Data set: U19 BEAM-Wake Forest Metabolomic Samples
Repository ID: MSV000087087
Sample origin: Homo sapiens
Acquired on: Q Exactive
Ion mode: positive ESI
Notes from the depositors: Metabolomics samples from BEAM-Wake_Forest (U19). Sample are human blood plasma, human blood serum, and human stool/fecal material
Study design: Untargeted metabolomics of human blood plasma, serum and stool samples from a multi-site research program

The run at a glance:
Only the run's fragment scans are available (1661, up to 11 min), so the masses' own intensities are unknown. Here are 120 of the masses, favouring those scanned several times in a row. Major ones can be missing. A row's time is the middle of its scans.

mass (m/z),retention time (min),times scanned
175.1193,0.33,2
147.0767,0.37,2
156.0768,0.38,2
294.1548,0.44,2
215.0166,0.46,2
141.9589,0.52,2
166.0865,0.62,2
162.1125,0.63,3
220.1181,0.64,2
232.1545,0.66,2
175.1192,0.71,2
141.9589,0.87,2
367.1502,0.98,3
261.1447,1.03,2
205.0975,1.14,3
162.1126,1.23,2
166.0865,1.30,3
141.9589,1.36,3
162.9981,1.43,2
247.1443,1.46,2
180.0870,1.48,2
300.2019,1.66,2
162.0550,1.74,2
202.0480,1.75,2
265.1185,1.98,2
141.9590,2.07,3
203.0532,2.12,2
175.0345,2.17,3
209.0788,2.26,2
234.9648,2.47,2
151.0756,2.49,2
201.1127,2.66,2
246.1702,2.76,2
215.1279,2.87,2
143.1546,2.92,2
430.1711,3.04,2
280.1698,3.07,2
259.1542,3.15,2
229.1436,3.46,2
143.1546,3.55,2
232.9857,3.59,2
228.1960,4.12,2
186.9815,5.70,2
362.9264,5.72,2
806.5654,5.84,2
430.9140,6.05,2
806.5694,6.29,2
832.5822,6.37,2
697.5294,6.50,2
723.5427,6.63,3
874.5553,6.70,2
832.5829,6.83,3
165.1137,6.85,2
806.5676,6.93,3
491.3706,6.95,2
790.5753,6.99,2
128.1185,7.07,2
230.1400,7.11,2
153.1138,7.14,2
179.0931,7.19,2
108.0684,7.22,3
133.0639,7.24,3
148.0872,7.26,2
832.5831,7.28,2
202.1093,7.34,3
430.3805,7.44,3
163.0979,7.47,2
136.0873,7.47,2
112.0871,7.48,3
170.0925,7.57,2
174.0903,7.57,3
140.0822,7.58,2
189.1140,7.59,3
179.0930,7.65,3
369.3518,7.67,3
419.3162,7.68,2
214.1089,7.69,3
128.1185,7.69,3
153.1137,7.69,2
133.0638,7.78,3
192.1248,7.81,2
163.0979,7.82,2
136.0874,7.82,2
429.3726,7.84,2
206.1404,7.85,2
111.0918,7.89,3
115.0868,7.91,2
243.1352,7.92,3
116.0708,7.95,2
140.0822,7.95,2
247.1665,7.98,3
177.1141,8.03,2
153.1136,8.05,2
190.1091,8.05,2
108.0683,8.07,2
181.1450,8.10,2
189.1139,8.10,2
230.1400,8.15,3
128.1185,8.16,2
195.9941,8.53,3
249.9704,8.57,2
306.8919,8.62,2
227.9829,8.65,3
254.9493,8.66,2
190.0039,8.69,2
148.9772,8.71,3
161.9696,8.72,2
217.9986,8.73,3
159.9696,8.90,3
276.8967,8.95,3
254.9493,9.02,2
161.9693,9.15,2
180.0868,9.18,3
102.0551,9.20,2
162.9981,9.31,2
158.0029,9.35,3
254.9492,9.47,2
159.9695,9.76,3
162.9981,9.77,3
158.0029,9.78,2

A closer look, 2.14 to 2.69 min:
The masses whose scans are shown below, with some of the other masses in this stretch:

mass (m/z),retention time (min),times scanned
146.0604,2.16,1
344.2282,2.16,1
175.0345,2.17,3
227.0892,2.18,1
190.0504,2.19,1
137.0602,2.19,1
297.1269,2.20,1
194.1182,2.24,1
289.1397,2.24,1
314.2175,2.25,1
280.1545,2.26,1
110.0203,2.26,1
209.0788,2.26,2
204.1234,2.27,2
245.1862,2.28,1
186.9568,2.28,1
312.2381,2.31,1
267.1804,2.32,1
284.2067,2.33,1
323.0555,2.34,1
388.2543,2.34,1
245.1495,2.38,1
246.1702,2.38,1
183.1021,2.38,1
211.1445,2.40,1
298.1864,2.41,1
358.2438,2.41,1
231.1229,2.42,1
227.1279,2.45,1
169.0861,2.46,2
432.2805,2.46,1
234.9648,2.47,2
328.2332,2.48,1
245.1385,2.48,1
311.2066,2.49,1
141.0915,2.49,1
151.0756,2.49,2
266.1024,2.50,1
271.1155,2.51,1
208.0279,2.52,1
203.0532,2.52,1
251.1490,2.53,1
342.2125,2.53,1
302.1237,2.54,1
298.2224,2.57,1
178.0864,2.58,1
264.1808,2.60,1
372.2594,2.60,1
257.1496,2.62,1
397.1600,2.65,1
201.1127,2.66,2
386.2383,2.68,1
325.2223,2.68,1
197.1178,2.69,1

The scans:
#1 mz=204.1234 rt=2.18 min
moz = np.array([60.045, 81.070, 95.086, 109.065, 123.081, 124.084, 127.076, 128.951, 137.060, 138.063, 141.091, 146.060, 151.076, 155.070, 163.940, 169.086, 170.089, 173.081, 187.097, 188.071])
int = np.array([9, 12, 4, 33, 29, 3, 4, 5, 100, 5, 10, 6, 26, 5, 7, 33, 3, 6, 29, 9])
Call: Ion C9H18NO4+, likely [M+NH4]+ of C9H14O4; structure open. Estimated probability 0.96.
Annotated peaks:
  187.097 = C9H15O4+ (NH3 lost)
  173.081 = C8H13O4+ (CH5N lost)
  169.086 = C9H13O3+ (H2O + NH3 lost)
  155.070 = C8H11O3+
  151.076 = C9H11O2+ (2 H2O + NH3 lost)
  141.091 = C8H13O2+ (CH5NO2 lost)
  137.060 = C8H9O2+
  123.081 = C8H11O+
  109.065 = C7H9O+
  95.086 = C7H11+
  81.070 = C6H9+

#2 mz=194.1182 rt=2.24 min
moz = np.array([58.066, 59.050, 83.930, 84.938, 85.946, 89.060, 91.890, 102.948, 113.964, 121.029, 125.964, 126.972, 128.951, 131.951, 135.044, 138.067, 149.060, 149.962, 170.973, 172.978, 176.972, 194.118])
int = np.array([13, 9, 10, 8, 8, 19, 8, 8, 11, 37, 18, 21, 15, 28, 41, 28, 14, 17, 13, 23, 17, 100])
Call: Best ion formula, uncertain: C11H16NO2+. This scan alone may not settle the call.

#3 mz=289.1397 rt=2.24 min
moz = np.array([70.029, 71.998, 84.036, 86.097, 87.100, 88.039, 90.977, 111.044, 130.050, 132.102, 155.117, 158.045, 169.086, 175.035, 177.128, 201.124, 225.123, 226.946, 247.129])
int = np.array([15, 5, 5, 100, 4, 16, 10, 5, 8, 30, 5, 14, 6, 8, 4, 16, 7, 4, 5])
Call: Ion C12H21N2O6+, likely [M+H]+ of C12H20N2O6; structure open. Estimated probability 0.98. Class: Carboxylic acids and derivatives.
Annotated peaks:
  247.129 = C10H19N2O5+ (C2H2O lost)
  225.123 = C11H17N2O3+ (CH2O2 + H2O lost)
  201.124 = C9H17N2O3+ (C3H4O3 lost)
  175.035 = C5H7N2O5+
  169.086 = C9H13O3+
  158.045 = C6H8NO4+
  155.117 = C8H15N2O+
  132.102 = C6H14NO2+
  130.050 = C5H8NO3+
  111.044 = C6H7O2+
  88.039 = C3H6NO2+
  86.097 = C5H12N+
  70.029 = C3H4NO+

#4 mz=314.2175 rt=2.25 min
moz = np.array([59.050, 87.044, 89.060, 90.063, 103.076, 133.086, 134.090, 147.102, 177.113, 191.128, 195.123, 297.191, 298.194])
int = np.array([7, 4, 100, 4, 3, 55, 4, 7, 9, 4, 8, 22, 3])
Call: Ion C13H32NO7+, likely [M+NH4]+ of C13H28O7; structure open. Estimated probability 1.00. Class: Organooxygen compounds.
Annotated peaks:
  297.191 = C13H29O7+ (NH3 lost)
  195.123 = C8H19O5+
  147.102 = C7H15O3+
  133.086 = C6H13O3+
  89.060 = C4H9O2+
  87.044 = C4H7O2+
  59.050 = C3H7O+

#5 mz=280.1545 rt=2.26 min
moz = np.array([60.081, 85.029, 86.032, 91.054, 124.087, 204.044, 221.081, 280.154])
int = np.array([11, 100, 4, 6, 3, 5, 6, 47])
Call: [M]+, C15H22NO4, C[N+](C)(C)CC(CC(=O)O)OC(=O)Cc1ccccc1, Phenylacetyl-carnitine [level 2].
Annotated peaks:
  280.154 = C15H22NO4+ precursor
  221.081 = C12H13O4+ (*CC(CC(=O)O)OC(=O)Cc1ccccc1)
  91.054 = C7H7+ benzyl/tropylium
  85.029 = C4H5O2+ acylcarnitine marker
  60.081 = C3H10N+ protonated trimethylamine

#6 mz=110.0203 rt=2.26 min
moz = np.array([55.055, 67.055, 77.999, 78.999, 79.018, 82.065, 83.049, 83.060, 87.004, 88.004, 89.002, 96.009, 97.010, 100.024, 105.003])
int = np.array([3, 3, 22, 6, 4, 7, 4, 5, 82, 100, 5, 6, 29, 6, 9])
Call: Likely inorganic or metal-containing ion. Estimated probability 0.91.

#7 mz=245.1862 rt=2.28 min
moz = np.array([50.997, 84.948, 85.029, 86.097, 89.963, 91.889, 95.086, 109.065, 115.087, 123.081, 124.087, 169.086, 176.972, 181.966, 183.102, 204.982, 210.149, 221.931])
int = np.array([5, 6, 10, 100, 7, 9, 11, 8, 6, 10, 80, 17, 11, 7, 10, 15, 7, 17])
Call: Ion C12H25N2O3+, likely [M+H]+ of C12H24N2O3; structure open.

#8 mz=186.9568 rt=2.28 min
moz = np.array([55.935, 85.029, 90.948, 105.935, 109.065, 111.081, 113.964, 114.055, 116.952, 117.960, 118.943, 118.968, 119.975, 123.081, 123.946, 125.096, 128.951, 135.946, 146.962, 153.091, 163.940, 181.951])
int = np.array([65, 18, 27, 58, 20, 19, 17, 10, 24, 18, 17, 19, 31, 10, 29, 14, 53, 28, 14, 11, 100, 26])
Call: Likely inorganic or metal-containing ion. Estimated probability 0.80.

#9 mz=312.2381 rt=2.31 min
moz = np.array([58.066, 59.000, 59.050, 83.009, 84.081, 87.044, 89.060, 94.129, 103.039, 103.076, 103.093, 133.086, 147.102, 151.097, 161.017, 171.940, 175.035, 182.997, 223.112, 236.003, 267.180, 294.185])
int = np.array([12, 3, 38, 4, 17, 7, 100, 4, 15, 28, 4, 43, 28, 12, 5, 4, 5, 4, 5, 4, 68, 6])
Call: Best ion formula, uncertain: C14H34NO6+. The call may need more than this one scan. Estimated probability 0.71.
Annotated peaks:
  267.180 = C12H27O6+ (C2H7N lost)
  151.097 = C6H15O4+
  147.102 = C7H15O3+
  133.086 = C6H13O3+
  103.076 = C5H11O2+
  103.039 = C4H7O3+
  89.060 = C4H9O2+
  87.044 = C4H7O2+
  59.050 = C3H7O+

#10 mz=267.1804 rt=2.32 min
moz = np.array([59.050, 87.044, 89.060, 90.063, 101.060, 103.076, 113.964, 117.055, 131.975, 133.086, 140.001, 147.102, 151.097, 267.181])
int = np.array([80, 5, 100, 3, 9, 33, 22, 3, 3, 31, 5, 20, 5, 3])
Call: Ion C12H27O6+, likely [M+H]+ of C12H26O6; structure open. Estimated probability 0.98.
Annotated peaks:
  267.181 = C12H27O6+ precursor
  151.097 = C6H15O4+
  147.102 = C7H15O3+
  133.086 = C6H13O3+
  103.076 = C5H11O2+
  101.060 = C5H9O2+
  89.060 = C4H9O2+
  87.044 = C4H7O2+
  59.050 = C3H7O+
Structure candidates for C12H26O6 [M+H]+, most likely first:
  CC(O)COCCOCCOCCOCC(C)O: 8%
  CC(CO)OCCOCCOCCOC(C)CO: 5%
  OCCCOCCOCCOCCOCCCO: 5%
  CC(CO)OCC(C)OCCOCCOCCO (in silico): 4%
  CC(O)COC(C)COCCOCCOCCO (in silico): 3%
  something else: 75%

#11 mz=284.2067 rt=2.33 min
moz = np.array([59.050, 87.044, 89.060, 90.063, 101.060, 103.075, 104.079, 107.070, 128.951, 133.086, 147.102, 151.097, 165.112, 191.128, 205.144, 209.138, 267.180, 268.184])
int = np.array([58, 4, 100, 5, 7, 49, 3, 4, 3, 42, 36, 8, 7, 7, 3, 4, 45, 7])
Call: Elutes with scan 10, and the two masses fit one molecule, C12H26O6, as [M+H]+ there and [M+NH4]+ here. That would make the ion C12H30NO6+.
Annotated peaks:
  267.180 = C12H27O6+ (NH3 lost)
  191.128 = C9H19O4+
  165.112 = C7H17O4+
  151.097 = C6H15O4+
  147.102 = C7H15O3+
  133.086 = C6H13O3+
  107.070 = C4H11O3+
  103.075 = C5H11O2+
  101.060 = C5H9O2+
  89.060 = C4H9O2+
  87.044 = C4H7O2+
  59.050 = C3H7O+
Structure candidates for C12H26O6 [M+NH4]+, most likely first:
  CC(CO)OCC(C)OCCOCCOCCO (in silico): 5%
  CC(O)COC(C)COCCOCCOCCO (in silico): 5%
  COCCOCCOCCOCCOC(C)CO: 3%
  something else: 87%

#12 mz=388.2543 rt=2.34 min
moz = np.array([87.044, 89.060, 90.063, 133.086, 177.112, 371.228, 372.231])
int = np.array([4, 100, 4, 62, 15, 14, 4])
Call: Likely Octaethylene glycol, OCCOCCOCCOCCOCCOCCOCCOCCO (C16H34O9, [M+NH4]+). Estimated probability 0.74.
Annotated peaks:
  371.228 = C16H35O9+ (NH3 lost)
  177.112 = C8H17O4+ (*CCOCCOCCOCCO)
  133.086 = C6H13O3+ (*CCOCCOCCO)
  89.060 = C4H9O2+ (*CCOCCO)
Structure candidates for C16H34O9 [M+NH4]+, most likely first:
  Octaethylene glycol, OCCOCCOCCOCCOCCOCCOCCOCCO: 74%
  something else: 26%

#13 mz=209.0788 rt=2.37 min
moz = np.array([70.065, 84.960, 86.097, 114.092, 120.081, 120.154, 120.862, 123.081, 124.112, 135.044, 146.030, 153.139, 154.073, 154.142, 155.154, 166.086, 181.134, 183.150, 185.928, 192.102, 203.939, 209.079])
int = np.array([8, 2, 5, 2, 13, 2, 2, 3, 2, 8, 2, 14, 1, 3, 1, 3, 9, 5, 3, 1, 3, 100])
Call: Appears at about the same time as scan 1, and together they fit one molecule, C9H14O4, as [M+NH4]+ there and [M+Na]+ here. Going by this scan only: By mass alone: 123.081 C8H11O+, 70.065 C4H8N+. Often a marker: 70.065 (proline immonium); isomers are possible. No formula scored well. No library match.

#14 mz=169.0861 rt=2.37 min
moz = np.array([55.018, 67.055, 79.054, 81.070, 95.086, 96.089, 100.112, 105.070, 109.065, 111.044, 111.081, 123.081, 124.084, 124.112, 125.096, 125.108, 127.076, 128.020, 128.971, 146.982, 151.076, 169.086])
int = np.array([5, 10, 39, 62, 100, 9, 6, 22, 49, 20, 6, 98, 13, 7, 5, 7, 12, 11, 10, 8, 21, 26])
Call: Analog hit: Terrein | CCCC1CC(=O)C(=O)C1=O | [M+H]+ | delta +14.0157 | +CH2. That gives C9H12O3 ([M+H]+). Treat the relationship as a lead only.
Annotated peaks:
  169.086 = C9H13O3+ precursor
  151.076 = C9H11O2+ (H2O lost)
  127.076 = C7H11O2+ (C2H2O lost)
  123.081 = C8H11O+ (CH2O2 lost)
  111.081 = C7H11O+ (C2H2O2 lost)
  111.044 = C6H7O2+ (C3H6O lost)
  109.065 = C7H9O+ (C2H4O2 lost)
  105.070 = C8H9+ (CH2O2 + H2O lost)
  95.086 = C7H11+ (C2H2O3 lost)
  81.070 = C6H9+ (C3H4O3 lost)
  79.054 = C6H7+ (C3H6O3 lost)
  67.055 = C5H7+
  55.018 = C3H3O+

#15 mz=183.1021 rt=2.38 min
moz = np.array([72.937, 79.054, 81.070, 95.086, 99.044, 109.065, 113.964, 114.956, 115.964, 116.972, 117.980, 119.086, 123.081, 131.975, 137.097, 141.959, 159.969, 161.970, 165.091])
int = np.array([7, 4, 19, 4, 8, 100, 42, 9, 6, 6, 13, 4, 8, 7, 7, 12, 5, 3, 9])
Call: The ion is C10H15O3+. Estimated probability 1.00.
Annotated peaks:
  165.091 = C10H13O2+ (H2O lost)
  137.097 = C9H13O+ (CH2O2 lost)
  123.081 = C8H11O+ (C2H4O2 lost)
  119.086 = C9H11+ (CH2O2 + H2O lost)
  109.065 = C7H9O+ (C3H6O2 lost)
  99.044 = C5H7O2+ (C5H8O lost)
  81.070 = C6H9+
  79.054 = C6H7+

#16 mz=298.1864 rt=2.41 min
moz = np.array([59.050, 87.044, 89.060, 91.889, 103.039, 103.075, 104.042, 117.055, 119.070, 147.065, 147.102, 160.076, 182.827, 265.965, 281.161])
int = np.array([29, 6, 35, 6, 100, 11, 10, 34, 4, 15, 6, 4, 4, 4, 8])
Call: Ion C12H28NO7+, likely [M+NH4]+ of C12H24O7; structure open. Estimated probability 0.99.
Annotated peaks:
  281.161 = C12H25O7+ (NH3 lost)
  147.102 = C7H15O3+
  147.065 = C6H11O4+
  119.070 = C5H11O3+
  117.055 = C5H9O3+
  103.075 = C5H11O2+
  103.039 = C4H7O3+
  89.060 = C4H9O2+
  87.044 = C4H7O2+
  59.050 = C3H7O+
Structure candidates for C12H24O7 [M+NH4]+, most likely first:
  COCCOCCOCCOCCOCC(=O)OC: 25%
  COCCOCCOCCOCC(=O)OCCOC (in silico): 7%
  something else: 68%

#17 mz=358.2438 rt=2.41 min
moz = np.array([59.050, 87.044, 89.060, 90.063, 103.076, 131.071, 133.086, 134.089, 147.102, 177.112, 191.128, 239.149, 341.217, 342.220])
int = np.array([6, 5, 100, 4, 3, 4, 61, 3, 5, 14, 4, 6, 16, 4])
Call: Ion C15H36NO8+, likely [M+NH4]+ of C15H32O8; structure open. Estimated probability 0.99. Class: Organooxygen compounds.
Annotated peaks:
  341.217 = C15H33O8+ (NH3 lost)
  239.149 = C10H23O6+
  191.128 = C9H19O4+
  177.112 = C8H17O4+
  147.102 = C7H15O3+
  133.086 = C6H13O3+
  89.060 = C4H9O2+
  87.044 = C4H7O2+
  59.050 = C3H7O+

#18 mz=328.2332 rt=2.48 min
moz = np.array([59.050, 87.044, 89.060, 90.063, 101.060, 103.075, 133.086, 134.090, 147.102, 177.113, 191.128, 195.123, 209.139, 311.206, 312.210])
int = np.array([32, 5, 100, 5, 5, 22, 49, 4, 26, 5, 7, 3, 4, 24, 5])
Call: Ion C14H34NO7+, likely [M+NH4]+ of C14H30O7; structure open. Estimated probability 0.98. Class: Organooxygen compounds.
Annotated peaks:
  311.206 = C14H31O7+ (NH3 lost)
  209.139 = C9H21O5+
  177.113 = C8H17O4+
  147.102 = C7H15O3+
  133.086 = C6H13O3+
  103.075 = C5H11O2+
  101.060 = C5H9O2+
  89.060 = C4H9O2+
  87.044 = C4H7O2+
  59.050 = C3H7O+
Structure candidates for C14H30O7 [M+NH4]+, most likely first:
  OCCCOCCOCCOCCOCCOCCCO: 10%
  OCCCOCCCOCCOCCOCCOCCO (in silico): 5%
  CC(O)COC(C)COCCOCCOCCOCCO (in silico): 4%
  something else: 81%

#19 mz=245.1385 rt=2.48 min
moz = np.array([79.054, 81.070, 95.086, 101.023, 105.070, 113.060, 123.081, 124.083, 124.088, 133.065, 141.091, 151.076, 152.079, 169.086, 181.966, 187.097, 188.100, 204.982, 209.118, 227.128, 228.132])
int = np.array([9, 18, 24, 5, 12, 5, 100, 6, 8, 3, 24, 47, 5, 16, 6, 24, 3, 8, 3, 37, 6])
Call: Ion C12H21O5+, likely [M+H]+ of C12H20O5; structure open. Estimated probability 0.72.
Annotated peaks:
  227.128 = C12H19O4+ (H2O lost)
  187.097 = C9H15O4+ (C3H6O lost)
  169.086 = C9H13O3+ (C3H8O2 lost)
  151.076 = C9H11O2+
  141.091 = C8H13O2+
  123.081 = C8H11O+
  113.060 = C6H9O2+
  105.070 = C8H9+
  101.023 = C4H5O3+
  95.086 = C7H11+
  81.070 = C6H9+
  79.054 = C6H7+

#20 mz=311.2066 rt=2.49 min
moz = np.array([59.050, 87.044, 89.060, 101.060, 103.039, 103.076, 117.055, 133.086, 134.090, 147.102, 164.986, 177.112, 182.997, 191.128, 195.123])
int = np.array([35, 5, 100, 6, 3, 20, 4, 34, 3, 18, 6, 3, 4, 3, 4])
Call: Appears at about the same time as scan 18, and together they fit one molecule, C14H30O7, as [M+NH4]+ there and [M+H]+ here. So this ion is probably C14H31O7+.
Annotated peaks:
  147.102 = C7H15O3+
  133.086 = C6H13O3+
  103.076 = C5H11O2+
  101.060 = C5H9O2+
  89.060 = C4H9O2+
  87.044 = C4H7O2+
  59.050 = C3H7O+
Structure candidates for C14H30O7 [M+H]+, most likely first:
  CC(O)COC(C)COCCOCCOCCOCCO (in silico): 8%
  CC(CO)OCC(C)OCCOCCOCCOCCO (in silico): 7%
  CC(O)COCCOCCOCCOCCOCC(C)O (in silico): 3%
  something else: 82%

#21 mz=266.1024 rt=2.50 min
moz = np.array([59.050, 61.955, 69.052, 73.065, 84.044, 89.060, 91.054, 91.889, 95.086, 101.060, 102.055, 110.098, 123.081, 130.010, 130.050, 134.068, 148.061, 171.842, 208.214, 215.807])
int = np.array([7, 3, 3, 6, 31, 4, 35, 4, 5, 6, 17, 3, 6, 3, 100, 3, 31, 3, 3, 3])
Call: [M+H]+ of N-Phenylacetylglutamic acid (C13H15NO5); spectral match. O=C(O)C(CCC(=O)O)NC(=O)Cc1ccccc1.
Annotated peaks:
  148.061 = C5H10NO4+ (*NC(CCC(=O)O)C(=O)O)
  130.050 = C5H8NO3+
  102.055 = C4H8NO2+
  91.054 = C7H7+ benzyl/tropylium
  84.044 = C4H6NO+

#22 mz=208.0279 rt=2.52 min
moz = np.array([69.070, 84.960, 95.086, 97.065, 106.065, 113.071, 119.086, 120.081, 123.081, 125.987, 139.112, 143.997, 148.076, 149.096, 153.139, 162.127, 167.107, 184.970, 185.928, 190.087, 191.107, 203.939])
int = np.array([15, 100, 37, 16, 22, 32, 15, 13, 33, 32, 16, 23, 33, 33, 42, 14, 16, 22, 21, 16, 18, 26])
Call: By mass alone: 69.070 C5H9+. No formula scored well. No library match.

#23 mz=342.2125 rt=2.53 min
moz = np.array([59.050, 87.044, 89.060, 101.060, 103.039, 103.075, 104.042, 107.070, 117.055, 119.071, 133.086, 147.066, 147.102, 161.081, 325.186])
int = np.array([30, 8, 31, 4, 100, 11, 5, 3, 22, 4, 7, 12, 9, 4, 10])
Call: Ion C14H32NO8+, likely [M+NH4]+ of C14H28O8; structure open. Estimated probability 1.00. Class: Carboxylic acids and derivatives.
Annotated peaks:
  325.186 = C14H29O8+ (NH3 lost)
  147.102 = C7H15O3+
  147.066 = C6H11O4+
  133.086 = C6H13O3+
  117.055 = C5H9O3+
  103.075 = C5H11O2+
  103.039 = C4H7O3+
  101.060 = C5H9O2+
  89.060 = C4H9O2+
  87.044 = C4H7O2+
  59.050 = C3H7O+
Structure candidates for C14H28O8 [M+NH4]+, most likely first:
  COCCOCCOCCOCCOCCOCC(=O)OC: 48%
  COCCOCCOCCOCCOCCOCCC(=O)O: 4%
  something else: 48%

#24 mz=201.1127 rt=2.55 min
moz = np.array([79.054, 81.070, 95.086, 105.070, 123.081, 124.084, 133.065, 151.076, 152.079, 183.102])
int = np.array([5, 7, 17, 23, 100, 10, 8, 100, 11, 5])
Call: Ion C10H17O4+, likely [M+H]+ of C10H16O4; structure open. Estimated probability 0.93.
Annotated peaks:
  183.102 = C10H15O3+ (H2O lost)
  151.076 = C9H11O2+
  133.065 = C9H9O+
  123.081 = C8H11O+ (C2H6O3 lost)
  105.070 = C8H9+
  95.086 = C7H11+
  81.070 = C6H9+
  79.054 = C6H7+
Structure candidates for C10H16O4 [M+H]+, most likely first:
  COC(=O)C1C(CC=O)CC(O)C1C: 13%
  COC(=O)C1CC2CCC1C(O)C2O: 5%
  2-(4-methoxycarbonylcyclohexyl)acetic acid, COC(=O)C1CCC(CC(=O)O)CC1: 4%
  methyl 5-(5-oxooxolan-2-yl)pentanoate, COC(=O)CCCCC1CCC(=O)O1: 3%
  something else: 75%

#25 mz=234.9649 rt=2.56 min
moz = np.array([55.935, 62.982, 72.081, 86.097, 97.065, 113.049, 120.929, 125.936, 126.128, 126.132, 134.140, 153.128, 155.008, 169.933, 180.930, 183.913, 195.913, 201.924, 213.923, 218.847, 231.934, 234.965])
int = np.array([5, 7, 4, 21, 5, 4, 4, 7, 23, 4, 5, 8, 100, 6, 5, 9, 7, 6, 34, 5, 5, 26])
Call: Mass differences fit SO3 to 155.008. No formula scored well. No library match.

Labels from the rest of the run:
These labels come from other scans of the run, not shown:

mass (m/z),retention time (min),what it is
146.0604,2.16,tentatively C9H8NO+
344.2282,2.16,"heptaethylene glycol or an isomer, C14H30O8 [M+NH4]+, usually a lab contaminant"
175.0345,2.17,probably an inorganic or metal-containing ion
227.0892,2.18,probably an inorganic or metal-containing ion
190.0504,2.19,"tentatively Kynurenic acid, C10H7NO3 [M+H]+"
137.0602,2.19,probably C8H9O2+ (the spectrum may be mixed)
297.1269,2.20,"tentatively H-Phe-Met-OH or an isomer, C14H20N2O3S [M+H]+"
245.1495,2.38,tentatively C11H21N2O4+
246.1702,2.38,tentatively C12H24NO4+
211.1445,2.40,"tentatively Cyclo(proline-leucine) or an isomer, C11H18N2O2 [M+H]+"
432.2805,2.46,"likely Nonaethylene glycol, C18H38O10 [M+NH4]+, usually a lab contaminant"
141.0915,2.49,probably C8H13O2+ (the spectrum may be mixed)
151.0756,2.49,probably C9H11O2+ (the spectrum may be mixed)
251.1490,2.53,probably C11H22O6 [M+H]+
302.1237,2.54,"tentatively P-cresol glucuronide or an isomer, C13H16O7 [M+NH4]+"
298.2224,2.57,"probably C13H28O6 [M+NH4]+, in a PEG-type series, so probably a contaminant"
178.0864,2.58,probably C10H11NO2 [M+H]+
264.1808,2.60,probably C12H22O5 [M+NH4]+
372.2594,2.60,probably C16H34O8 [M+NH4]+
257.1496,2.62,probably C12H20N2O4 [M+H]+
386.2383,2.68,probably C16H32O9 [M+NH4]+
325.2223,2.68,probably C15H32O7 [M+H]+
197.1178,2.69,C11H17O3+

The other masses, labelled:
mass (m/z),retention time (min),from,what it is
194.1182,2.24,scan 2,tentatively C11H16NO2+
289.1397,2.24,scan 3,probably C12H20N2O6 [M+H]+
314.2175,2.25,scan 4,probably C13H28O7 [M+NH4]+
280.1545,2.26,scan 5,"putatively Phenylacetyl-carnitine, C15H22NO4 [M]+"
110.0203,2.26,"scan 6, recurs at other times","probably an inorganic or metal-containing ion (perhaps background, or a peak's tail)"
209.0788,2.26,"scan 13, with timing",probably [M+Na]+ of the molecule that gives 204.1234 (C9H14O4)
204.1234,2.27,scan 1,probably C9H14O4 [M+NH4]+
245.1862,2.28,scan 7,probably C12H24N2O3 [M+H]+
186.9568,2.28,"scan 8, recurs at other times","probably an inorganic or metal-containing ion (perhaps background, or a peak's tail)"
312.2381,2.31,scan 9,tentatively C14H34NO6+
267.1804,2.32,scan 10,probably C12H26O6 [M+H]+
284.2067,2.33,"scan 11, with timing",probably [M+NH4]+ of the molecule that gives 267.1804 (C12H26O6)
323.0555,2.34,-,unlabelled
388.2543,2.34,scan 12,"likely Octaethylene glycol, C16H34O9 [M+NH4]+, usually a lab contaminant"
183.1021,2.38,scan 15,C10H15O3+
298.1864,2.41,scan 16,probably C12H24O7 [M+NH4]+
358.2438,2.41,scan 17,probably C15H32O8 [M+NH4]+
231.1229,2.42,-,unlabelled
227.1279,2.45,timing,probably [M+H-H2O]+ of the molecule that gives 245.1385 (C12H20O5)
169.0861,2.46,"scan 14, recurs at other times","probably C9H12O3 [M+H]+ (perhaps background, or a peak's tail)"
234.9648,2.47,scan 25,unlabelled
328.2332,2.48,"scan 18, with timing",probably [M+NH4]+ of the molecule that gives 311.2066 (C14H30O7)
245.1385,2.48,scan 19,probably C12H20O5 [M+H]+
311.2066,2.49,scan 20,probably C14H30O7 [M+H]+
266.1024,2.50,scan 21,"putatively N-Phenylacetylglutamic acid, C13H15NO5 [M+H]+"
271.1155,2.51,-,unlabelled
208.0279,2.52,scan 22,unlabelled
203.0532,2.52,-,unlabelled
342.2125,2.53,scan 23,probably C14H28O8 [M+NH4]+
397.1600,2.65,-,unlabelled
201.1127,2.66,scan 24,probably C10H16O4 [M+H]+

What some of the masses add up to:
- At 2.27 min, 2 masses probably come from one molecule, C9H14O4: 204.1234 [M+NH4]+ and 209.0788 [M+Na]+.
- At 2.32 min, 2 masses probably come from one molecule, C12H26O6: 267.1804 [M+H]+ and 284.2067 [M+NH4]+.
- At 2.48 min, 2 masses probably come from one molecule, C12H20O5: 245.1385 [M+H]+ and 227.1279 [M+H-H2O]+.
- At 2.49 min, 2 masses probably come from one molecule, C14H30O7: 311.2066 [M+H]+ and 328.2332 [M+NH4]+.